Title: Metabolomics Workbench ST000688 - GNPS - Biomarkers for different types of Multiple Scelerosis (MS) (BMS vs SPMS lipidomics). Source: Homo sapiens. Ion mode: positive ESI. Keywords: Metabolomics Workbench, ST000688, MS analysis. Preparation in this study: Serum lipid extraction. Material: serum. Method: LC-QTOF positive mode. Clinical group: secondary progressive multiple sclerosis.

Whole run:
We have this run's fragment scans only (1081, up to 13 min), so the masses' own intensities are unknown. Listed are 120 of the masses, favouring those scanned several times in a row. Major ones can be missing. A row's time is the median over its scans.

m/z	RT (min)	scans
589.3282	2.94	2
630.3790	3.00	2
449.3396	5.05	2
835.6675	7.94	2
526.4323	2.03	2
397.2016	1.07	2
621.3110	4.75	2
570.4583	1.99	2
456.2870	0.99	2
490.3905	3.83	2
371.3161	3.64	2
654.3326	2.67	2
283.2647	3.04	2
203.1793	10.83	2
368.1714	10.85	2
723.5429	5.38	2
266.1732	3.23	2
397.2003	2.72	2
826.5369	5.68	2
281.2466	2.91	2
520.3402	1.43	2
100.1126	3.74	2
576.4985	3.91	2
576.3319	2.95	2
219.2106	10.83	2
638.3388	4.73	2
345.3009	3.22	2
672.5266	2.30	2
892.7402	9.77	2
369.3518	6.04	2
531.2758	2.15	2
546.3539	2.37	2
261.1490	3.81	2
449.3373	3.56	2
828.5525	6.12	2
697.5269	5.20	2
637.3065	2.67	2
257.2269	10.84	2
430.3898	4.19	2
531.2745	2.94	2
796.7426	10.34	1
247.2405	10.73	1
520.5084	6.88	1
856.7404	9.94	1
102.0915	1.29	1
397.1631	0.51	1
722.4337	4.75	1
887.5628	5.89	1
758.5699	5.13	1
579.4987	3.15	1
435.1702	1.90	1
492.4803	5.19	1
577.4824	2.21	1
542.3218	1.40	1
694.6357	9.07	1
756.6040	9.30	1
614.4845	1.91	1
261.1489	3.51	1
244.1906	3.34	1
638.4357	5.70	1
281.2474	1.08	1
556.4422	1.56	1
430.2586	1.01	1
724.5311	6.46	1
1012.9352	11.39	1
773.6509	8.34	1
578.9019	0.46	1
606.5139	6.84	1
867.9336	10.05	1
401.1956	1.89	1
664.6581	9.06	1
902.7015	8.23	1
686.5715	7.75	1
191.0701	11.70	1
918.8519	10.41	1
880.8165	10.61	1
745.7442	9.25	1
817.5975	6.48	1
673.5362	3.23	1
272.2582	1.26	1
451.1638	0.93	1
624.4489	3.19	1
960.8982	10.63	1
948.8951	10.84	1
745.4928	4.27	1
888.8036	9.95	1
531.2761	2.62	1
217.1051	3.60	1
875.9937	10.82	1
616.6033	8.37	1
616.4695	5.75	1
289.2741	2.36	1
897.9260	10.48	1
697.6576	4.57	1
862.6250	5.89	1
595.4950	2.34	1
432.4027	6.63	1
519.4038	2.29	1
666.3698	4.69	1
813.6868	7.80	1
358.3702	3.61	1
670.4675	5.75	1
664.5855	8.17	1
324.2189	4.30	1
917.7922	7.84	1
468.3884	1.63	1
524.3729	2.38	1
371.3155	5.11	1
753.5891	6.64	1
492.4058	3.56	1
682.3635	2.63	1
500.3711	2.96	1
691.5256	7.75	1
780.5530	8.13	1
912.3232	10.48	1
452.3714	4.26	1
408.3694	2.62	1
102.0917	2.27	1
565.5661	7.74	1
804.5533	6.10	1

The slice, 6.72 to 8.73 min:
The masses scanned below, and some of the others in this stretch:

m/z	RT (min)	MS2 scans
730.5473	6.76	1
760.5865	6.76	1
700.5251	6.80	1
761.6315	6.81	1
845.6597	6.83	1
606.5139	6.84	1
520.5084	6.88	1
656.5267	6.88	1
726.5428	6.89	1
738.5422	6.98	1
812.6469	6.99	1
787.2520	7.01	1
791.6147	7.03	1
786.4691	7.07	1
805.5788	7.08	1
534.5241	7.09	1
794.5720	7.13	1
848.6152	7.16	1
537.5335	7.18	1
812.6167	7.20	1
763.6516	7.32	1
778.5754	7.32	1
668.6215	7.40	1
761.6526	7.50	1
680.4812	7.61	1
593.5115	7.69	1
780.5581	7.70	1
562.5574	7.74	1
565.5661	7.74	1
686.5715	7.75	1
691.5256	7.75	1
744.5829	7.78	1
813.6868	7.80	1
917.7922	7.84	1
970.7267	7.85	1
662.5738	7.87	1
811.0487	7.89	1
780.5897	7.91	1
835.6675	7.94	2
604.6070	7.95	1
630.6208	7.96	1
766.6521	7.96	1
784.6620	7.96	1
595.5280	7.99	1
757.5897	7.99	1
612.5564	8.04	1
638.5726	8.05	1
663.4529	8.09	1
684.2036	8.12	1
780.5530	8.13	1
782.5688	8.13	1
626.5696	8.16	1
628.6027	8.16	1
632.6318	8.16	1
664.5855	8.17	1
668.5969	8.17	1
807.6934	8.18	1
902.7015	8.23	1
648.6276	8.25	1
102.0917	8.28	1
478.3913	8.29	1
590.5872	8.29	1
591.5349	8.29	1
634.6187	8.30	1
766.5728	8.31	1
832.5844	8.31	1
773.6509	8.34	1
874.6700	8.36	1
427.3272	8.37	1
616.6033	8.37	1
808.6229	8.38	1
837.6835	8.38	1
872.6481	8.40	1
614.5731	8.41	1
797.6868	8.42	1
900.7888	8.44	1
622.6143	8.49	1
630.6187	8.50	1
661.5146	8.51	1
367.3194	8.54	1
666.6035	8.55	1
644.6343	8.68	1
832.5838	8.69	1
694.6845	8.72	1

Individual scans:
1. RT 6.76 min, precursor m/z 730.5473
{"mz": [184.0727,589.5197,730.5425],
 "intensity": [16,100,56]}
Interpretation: Candidate ion formulas, none certain: C40H76NO10+ 0.16.

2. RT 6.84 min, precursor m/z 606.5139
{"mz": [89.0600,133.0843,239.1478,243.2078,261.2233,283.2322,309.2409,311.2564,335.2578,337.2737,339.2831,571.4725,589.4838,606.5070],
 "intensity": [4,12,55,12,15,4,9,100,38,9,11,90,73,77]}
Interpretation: Likely formula C37H64O5 ([M+NH4]+, ion C37H68NO5+). Class: Glycerolipids.
Assigned peaks:
  261.2233: C18H29O+
  309.2409: C19H33O3+
  311.2564: C19H35O3+
  335.2578: C21H35O3+
  337.2737: C21H37O3+
  571.4725: C37H63O4+ (H2O + NH3 lost)
  589.4838: C37H65O5+ (NH3 lost)
  606.5070: precursor

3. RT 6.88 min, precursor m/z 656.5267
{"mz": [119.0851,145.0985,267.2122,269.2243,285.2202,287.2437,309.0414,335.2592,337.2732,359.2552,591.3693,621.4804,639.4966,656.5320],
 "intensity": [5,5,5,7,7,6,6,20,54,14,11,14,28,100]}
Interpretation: The ion is best explained as C41H70NO5+.
Assigned peaks:
  119.0851: C9H11+
  267.2122: C20H27+
  269.2243: C20H29+
  285.2202: C20H29O+
  335.2592: C21H35O3+
  337.2732: C21H37O3+
  359.2552: C23H35O3+
  639.4966: C41H67O5+ (NH3 lost)
  656.5320: precursor

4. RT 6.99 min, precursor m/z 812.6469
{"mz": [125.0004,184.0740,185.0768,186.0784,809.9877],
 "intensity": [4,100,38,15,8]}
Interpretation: Best ion formula, uncertain: C47H91NO7P+. This ion alone may not settle the call.

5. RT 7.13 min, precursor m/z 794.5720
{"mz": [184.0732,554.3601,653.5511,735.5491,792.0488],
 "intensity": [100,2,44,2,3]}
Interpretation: Ion formula C45H81NO8P+; adduct and structure open. Class: Glycerophospholipids.
Assigned peaks:
  184.0732: C5H15NO4P+
  653.5511: C43H73O4+ (C2H8NO4P lost)

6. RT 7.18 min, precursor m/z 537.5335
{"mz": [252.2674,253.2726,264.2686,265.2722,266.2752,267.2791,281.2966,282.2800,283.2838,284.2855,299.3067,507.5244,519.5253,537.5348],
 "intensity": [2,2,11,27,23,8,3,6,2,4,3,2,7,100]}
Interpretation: Best ion formula, uncertain: C34H69N2O2+.

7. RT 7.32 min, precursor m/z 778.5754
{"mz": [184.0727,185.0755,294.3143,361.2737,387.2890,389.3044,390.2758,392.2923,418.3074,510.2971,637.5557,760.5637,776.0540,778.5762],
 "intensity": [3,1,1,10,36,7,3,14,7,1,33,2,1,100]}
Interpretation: Ion formula C45H81NO7P+; adduct and structure open. Class: Glycerophospholipids.
Assigned peaks:
  184.0727: C5H15NO4P+
  361.2737: C23H37O3+
  387.2890: C25H39O3+
  389.3044: C25H41O3+
  637.5557: C43H73O3+ (C2H8NO4P lost)
  760.5637: C45H79NO6P+ (H2O lost)
  778.5762: precursor

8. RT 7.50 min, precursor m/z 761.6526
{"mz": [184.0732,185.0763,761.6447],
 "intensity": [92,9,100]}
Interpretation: Level 3: SM 38:0;O2 | C43H89N2O6P | [M+H]+. Sum composition; the individual chains are not resolved.
Assigned peaks:
  184.0732: C5H15NO4P+
  761.6447: precursor

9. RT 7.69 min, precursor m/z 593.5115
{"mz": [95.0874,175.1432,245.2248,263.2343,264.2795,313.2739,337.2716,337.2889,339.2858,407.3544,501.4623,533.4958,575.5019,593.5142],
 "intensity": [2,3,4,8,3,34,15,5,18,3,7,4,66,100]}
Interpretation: Likely formula C37H68O5 ([M+H]+, ion C37H69O5+). Class: Glycerolipids.
Assigned peaks:
  245.2248: C18H29+
  313.2739: C19H37O3+
  337.2716: C21H37O3+
  407.3544: C26H47O3+ (C11H22O2 lost)
  501.4623: C34H61O2+ (C3H8O3 lost)
  533.4958: C35H65O3+ (C2H4O2 lost)
  575.5019: C37H67O4+ (H2O lost)
  593.5142: precursor

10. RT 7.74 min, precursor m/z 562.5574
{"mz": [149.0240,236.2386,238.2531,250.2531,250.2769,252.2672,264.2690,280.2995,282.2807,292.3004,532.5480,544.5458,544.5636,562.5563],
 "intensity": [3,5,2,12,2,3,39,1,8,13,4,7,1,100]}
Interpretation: ceramide; Cer 37:1;O2; C37H73NO3; [M+H-H2O]+.
Assigned peaks:
  236.2386: C16H30N+
  238.2531: C16H32N+
  250.2531: C17H32N+
  252.2672: C17H34N+
  264.2690: C18H34N+
  282.2807: C18H36NO+
  292.3004: C20H38N+
  532.5480: C36H70NO+ (CH2O lost)
  544.5458: C37H70NO+ (H2O lost)
  562.5563: precursor

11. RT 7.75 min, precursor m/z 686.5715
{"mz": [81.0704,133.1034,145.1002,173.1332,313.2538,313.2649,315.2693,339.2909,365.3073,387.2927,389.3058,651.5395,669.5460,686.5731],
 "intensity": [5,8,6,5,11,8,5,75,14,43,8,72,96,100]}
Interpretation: diacylglycerol; DG 18:1_22:5; C43H72O5; [M+NH4]+.
Assigned peaks:
  81.0704: C6H9+
  145.1002: C11H13+
  173.1332: C13H17+
  313.2538: C22H33O+
  315.2693: C22H35O+
  339.2909: C21H39O3+
  387.2927: C25H39O3+
  389.3058: C25H41O3+
  651.5395: C43H71O4+ (H2O + NH3 lost)
  669.5460: C43H73O5+ (NH3 lost)
  686.5731: precursor

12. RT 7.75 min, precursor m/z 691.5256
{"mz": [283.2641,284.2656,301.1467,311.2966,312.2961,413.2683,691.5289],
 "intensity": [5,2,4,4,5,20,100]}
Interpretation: Elutes with scan 11, and together they fit one molecule, C43H72O5, as [M+NH4]+ there and [M+Na]+ here. The ion is then C43H72NaO5+.
Assigned peaks:
  283.2641: C18H35O2+
  311.2966: C20H39O2+
  691.5289: precursor

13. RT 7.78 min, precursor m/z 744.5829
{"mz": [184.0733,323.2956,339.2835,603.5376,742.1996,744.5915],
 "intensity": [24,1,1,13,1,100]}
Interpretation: Candidate ion formulas, none certain: C42H84NO5P2+ 0.09.

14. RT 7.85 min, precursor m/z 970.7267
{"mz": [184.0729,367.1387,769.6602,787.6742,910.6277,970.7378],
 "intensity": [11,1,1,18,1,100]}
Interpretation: Best ion formula, uncertain: C58H101NO8P+.
Assigned peaks:
  184.0729: C5H15NO4P+

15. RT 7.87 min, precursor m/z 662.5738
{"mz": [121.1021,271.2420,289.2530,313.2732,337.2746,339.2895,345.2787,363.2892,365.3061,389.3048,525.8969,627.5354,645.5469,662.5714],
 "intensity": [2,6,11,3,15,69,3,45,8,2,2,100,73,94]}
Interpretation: Lipid: DG 18:1_20:3 (C41H72O5, [M+NH4]+).
Assigned peaks:
  271.2420: C20H31+
  289.2530: C20H33O+
  337.2746: C21H37O3+
  339.2895: C21H39O3+
  363.2892: C23H39O3+
  365.3061: C23H41O3+
  627.5354: C41H71O4+ (H2O + NH3 lost)
  645.5469: C41H73O5+ (NH3 lost)
  662.5714: precursor

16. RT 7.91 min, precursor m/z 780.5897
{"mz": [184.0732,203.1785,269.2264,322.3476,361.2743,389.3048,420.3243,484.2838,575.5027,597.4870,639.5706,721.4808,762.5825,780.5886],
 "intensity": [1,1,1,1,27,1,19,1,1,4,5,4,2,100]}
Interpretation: Likely formula C45H82NO7P ([M+H]+, ion C45H83NO7P+). Class: Glycerophospholipids.
Assigned peaks:
  184.0732: C5H15NO4P+
  203.1785: C15H23+
  322.3476: C22H44N+
  361.2743: C23H37O3+
  389.3048: C25H41O3+
  484.2838: C25H43NO6P+
  639.5706: C43H75O3+ (C2H8NO4P lost)
  762.5825: C45H81NO6P+ (H2O lost)
  780.5886: precursor

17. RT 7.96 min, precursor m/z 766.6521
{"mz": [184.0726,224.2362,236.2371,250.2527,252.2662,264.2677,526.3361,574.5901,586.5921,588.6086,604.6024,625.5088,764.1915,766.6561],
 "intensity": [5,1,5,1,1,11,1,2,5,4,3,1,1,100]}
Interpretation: Neutral losses: C6H10O5 to 604.6024, C6H12O6 to 586.5921.

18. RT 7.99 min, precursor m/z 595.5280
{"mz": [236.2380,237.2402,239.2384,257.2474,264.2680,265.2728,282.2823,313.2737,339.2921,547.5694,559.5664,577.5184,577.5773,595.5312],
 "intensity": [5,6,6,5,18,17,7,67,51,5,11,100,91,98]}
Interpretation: Likely formula C37H70O5 ([M+H]+, ion C37H71O5+). Class: Glycerolipids.
Assigned peaks:
  239.2384: C16H31O+
  257.2474: C16H33O2+
  313.2737: C19H37O3+
  339.2921: C21H39O3+
  577.5184: C37H69O4+ (H2O lost)
  595.5312: precursor

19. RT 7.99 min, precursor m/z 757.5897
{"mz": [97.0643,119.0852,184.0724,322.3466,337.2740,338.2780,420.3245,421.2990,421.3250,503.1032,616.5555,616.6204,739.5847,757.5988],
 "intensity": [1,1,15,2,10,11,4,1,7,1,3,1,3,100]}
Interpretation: Best ion formula, uncertain: C43H83NO7P+. The selected precursor is its M+1 isotope peak.

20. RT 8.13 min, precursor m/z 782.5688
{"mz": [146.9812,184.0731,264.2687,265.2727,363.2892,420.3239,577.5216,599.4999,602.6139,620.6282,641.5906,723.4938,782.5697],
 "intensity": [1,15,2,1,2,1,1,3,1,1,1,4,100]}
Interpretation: Ion formula C42H82NNaO8P+; adduct and structure open. Class: Glycerophospholipids.
Assigned peaks:
  146.9812: C2H5NaO4P+
  641.5906: C41H78NaO3+ (CH4NO5P lost)
  723.4938: C39H73NaO8P+ (C3H9N lost)
  782.5697: precursor

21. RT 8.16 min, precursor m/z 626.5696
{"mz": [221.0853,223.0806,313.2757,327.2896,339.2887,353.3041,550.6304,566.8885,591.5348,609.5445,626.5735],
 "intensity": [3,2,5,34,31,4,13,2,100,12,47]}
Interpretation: DG 17:0_18:1, C38H72O5, [M+NH4]+; diacylglycerol by its class-specific fragments. Double-bond positions are not determined.
Assigned peaks:
  313.2757: C19H37O3+
  327.2896: C20H39O3+
  339.2887: C21H39O3+
  591.5348: C38H71O4+ (H2O + NH3 lost)
  609.5445: C38H73O5+ (NH3 lost)
  626.5735: precursor

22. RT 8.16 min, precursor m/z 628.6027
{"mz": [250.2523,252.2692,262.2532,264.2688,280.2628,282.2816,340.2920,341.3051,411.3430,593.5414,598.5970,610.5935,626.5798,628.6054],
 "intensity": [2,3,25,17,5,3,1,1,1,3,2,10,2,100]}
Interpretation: Fragments are those of a ceramide. Mass fits Cer 42:3;O2, C42H79NO3, as [M+H-H2O]+. Sum composition; the individual chains are not resolved.
Assigned peaks:
  250.2523: C17H32N+
  252.2692: C17H34N+
  262.2532: C18H32N+
  264.2688: C18H34N+
  280.2628: C18H34NO+
  282.2816: C18H36NO+
  598.5970: C41H76NO+ (CH2O lost)
  610.5935: C42H76NO+ (H2O lost)
  628.6054: precursor

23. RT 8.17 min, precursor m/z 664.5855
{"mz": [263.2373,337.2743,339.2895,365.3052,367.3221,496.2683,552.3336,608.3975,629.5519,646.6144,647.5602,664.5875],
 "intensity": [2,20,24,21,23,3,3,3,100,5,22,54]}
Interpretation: diacylglycerol; DG 38:3; C41H74O5; [M+NH4]+.
Assigned peaks:
  337.2743: C21H37O3+
  339.2895: C21H39O3+
  365.3052: C23H41O3+
  367.3221: C23H43O3+
  629.5519: C41H73O4+ (H2O + NH3 lost)
  647.5602: C41H75O5+ (NH3 lost)
  664.5875: precursor

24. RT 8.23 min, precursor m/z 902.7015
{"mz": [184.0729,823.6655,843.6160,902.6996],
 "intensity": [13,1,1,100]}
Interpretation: Lipid PC O-46:7 (C54H96NO7P, [M+H]+); chains and positions are not fixed.
Assigned peaks:
  184.0729: C5H15NO4P+
  902.6996: precursor

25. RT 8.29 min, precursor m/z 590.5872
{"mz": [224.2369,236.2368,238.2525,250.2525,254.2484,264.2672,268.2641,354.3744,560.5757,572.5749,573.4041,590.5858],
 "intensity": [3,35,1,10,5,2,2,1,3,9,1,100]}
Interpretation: Ion formula C39H76NO2+; adduct and structure open. Class: Sphingolipids.
Assigned peaks:
  224.2369: C15H30N+
  236.2368: C16H30N+
  250.2525: C17H32N+
  254.2484: C16H32NO+
  264.2672: C18H34N+
  268.2641: C17H34NO+
  560.5757: C38H74NO+ (CH2O lost)
  572.5749: C39H74NO+ (H2O lost)
  590.5858: precursor

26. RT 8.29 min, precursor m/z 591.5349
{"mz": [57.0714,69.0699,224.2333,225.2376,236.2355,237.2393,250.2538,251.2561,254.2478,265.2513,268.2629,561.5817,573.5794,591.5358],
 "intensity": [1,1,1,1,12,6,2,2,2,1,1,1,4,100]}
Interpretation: Small ions: 69.0699 C5H9+, 57.0714 C4H9+.

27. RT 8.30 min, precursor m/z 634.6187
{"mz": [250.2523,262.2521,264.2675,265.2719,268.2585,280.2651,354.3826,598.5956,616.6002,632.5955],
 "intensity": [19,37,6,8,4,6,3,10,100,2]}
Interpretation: Likely formula C41H79NO3 ([M+H]+, ion C41H80NO3+).
Assigned peaks:
  250.2523: C17H32N+
  262.2521: C18H32N+
  264.2675: C18H34N+
  280.2651: C18H34NO+
  598.5956: C41H76NO+ (2 H2O lost)
  616.6002: C41H78NO2+ (H2O lost)

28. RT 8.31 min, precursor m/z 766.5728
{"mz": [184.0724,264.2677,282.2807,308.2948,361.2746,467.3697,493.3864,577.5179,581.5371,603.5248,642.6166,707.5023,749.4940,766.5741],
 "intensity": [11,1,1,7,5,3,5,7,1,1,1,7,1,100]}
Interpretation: Best ion formula, uncertain: C44H81NO7P+.
Assigned peaks:
  184.0724: C5H15NO4P+
  264.2677: C18H34N+
  282.2807: C18H36NO+
  308.2948: C20H38NO+
  361.2746: C23H37O3+
  577.5179: C37H69O4+ (C7H12NO3P lost)
  642.6166: C43H80NO2+ (CHO5P lost)
  707.5023: C41H72O7P+ (C3H9N lost)
  766.5741: precursor

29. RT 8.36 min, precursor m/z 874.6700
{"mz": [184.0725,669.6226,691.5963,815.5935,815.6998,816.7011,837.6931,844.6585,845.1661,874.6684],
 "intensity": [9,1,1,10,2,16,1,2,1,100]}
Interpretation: Best ion formula, uncertain: C50H94NNaO7P+.
Assigned peaks:
  669.6226: C45H81O3+
  815.5935: C47H85NaO7P+ (C3H9N lost)
  844.6585: C49H92NNaO6P+ (CH2O lost)
  874.6684: precursor

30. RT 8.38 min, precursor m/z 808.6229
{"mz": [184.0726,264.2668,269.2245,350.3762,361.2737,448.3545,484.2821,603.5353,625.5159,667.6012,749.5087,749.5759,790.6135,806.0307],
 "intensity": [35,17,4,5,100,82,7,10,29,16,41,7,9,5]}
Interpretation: Ion formula C47H87NO7P+; adduct and structure open. Class: Glycerophospholipids.
Assigned peaks:
  184.0726: C5H15NO4P+
  264.2668: C18H34N+
  269.2245: C20H29+
  350.3762: C24H48N+
  361.2737: C23H37O3+
  448.3545: C24H51NO4P+
  484.2821: C25H43NO6P+
  603.5353: C39H71O4+
  667.6012: C45H79O3+ (C2H8NO4P lost)
  790.6135: C47H85NO6P+ (H2O lost)

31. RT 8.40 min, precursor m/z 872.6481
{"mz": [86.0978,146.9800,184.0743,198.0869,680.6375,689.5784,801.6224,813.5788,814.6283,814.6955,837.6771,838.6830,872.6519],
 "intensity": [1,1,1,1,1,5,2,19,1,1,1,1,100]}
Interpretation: Neutral losses: C3H9N to 813.5788. Small ions: 86.0978 C5H12N+.

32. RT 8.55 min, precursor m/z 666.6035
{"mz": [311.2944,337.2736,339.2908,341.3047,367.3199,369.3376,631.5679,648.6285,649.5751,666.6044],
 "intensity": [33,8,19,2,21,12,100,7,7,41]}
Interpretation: Lipid: DG 38:2 (C41H76O5, [M+NH4]+). Only the total of carbons and double bonds is known.
Assigned peaks:
  311.2944: C20H39O2+
  337.2736: C21H37O3+
  339.2908: C21H39O3+
  367.3199: C23H43O3+
  369.3376: C23H45O3+
  631.5679: C41H75O4+ (H2O + NH3 lost)
  649.5751: C41H77O5+ (NH3 lost)
  666.6044: precursor

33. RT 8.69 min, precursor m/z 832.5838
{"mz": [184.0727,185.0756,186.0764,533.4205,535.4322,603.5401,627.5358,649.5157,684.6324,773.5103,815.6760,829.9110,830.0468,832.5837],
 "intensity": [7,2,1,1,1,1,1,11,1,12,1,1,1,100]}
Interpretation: Likely formula C48H82NO8P ([M+H]+, ion C48H83NO8P+). Class: Glycerophospholipids.
Assigned peaks:
  184.0727: C5H15NO4P+
  533.4205: C33H57O5+
  603.5401: C39H71O4+
  627.5358: C41H71O4+
  684.6324: C45H82NO3+ (C3HO5P lost)
  773.5103: C45H74O8P+ (C3H9N lost)
  832.5837: precursor

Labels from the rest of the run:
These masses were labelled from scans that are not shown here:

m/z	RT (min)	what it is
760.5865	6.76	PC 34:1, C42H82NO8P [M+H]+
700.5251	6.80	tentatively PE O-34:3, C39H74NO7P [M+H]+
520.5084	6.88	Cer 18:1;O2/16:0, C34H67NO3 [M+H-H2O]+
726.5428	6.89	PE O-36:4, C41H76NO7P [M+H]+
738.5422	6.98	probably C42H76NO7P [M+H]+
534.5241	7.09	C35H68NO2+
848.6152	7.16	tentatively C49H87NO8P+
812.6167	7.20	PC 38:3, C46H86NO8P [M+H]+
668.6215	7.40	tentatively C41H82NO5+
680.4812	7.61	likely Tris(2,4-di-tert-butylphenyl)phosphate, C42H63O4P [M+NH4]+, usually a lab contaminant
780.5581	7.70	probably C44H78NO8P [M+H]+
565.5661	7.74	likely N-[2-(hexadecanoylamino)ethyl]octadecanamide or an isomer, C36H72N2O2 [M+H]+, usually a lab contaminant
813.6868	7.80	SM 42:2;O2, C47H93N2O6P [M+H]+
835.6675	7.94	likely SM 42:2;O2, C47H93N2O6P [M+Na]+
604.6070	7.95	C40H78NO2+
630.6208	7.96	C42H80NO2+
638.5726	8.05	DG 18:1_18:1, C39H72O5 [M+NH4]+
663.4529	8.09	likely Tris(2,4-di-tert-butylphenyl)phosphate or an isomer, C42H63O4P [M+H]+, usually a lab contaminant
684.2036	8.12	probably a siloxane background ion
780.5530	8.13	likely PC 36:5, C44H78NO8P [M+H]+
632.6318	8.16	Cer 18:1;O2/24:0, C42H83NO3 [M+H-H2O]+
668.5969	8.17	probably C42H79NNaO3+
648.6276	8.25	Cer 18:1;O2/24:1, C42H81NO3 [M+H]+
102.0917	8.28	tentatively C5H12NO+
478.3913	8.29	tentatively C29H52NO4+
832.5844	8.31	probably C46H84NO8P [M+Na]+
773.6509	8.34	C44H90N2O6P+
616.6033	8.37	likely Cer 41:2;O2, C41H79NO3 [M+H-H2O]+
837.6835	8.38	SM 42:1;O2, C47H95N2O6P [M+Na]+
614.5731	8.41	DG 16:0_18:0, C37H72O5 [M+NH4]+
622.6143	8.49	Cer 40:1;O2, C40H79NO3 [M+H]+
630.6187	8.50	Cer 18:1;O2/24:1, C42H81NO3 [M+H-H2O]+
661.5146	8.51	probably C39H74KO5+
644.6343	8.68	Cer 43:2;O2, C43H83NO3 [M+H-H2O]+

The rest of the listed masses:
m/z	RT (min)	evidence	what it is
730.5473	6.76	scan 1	unknown
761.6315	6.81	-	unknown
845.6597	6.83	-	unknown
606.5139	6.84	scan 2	probably C37H64O5 [M+NH4]+
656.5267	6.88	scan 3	C41H70NO5+
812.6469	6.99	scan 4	tentatively C47H91NO7P+
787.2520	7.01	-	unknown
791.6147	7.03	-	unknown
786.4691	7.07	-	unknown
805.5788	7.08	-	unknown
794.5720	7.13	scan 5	C45H81NO8P+
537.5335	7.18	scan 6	tentatively C34H69N2O2+
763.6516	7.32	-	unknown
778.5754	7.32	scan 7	C45H81NO7P+
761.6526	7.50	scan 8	SM 38:0;O2, C43H89N2O6P [M+H]+
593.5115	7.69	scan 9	probably C37H68O5 [M+H]+
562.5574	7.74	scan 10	Cer 37:1;O2, C37H73NO3 [M+H-H2O]+
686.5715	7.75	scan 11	DG 18:1_22:5, C43H72O5 [M+NH4]+
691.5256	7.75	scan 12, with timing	probably [M+Na]+ of the molecule that gives 686.5715 (DG 18:1_22:5)
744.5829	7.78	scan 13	unknown
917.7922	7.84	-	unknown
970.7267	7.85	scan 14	tentatively C58H101NO8P+
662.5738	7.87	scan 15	DG 18:1_20:3, C41H72O5 [M+NH4]+
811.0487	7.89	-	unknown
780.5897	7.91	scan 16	probably C45H82NO7P [M+H]+
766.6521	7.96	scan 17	unknown
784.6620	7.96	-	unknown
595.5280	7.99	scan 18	probably C37H70O5 [M+H]+
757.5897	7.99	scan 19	perhaps an isotope peak of C43H83NO7P+
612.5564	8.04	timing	probably [M+NH4]+ of the molecule that gives 595.5280 (C37H70O5)
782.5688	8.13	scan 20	C42H82NNaO8P+
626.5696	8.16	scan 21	DG 17:0_18:1, C38H72O5 [M+NH4]+
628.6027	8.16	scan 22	Cer 42:3;O2, C42H79NO3 [M+H-H2O]+
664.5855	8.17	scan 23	DG 38:3, C41H74O5 [M+NH4]+
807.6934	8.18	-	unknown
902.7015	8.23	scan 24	PC O-46:7, C54H96NO7P [M+H]+
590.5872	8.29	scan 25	C39H76NO2+
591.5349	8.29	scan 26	unknown
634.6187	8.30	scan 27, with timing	probably [M+H]+ of the molecule that gives 616.6033 (likely Cer 41:2;O2)
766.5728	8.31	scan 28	tentatively C44H81NO7P+
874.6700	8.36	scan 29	tentatively C50H94NNaO7P+
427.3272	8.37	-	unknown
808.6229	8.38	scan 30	C47H87NO7P+
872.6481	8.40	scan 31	unknown
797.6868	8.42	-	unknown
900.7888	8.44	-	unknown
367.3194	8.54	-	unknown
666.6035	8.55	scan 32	DG 38:2, C41H76O5 [M+NH4]+
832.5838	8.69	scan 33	probably C48H82NO8P [M+H]+
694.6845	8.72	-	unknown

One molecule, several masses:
- At 7.75 min, 2 masses probably come from one molecule, DG 18:1_22:5 (C43H72O5): 686.5715 [M+NH4]+ and 691.5256 [M+Na]+.
- At 7.99 min, 2 masses probably come from one molecule, C37H70O5: 595.5280 [M+H]+ and 612.5564 [M+NH4]+.
- At 8.37 min, 2 masses probably come from one molecule, likely Cer 41:2;O2 (C41H79NO3): 616.6033 [M+H-H2O]+ and 634.6187 [M+H]+.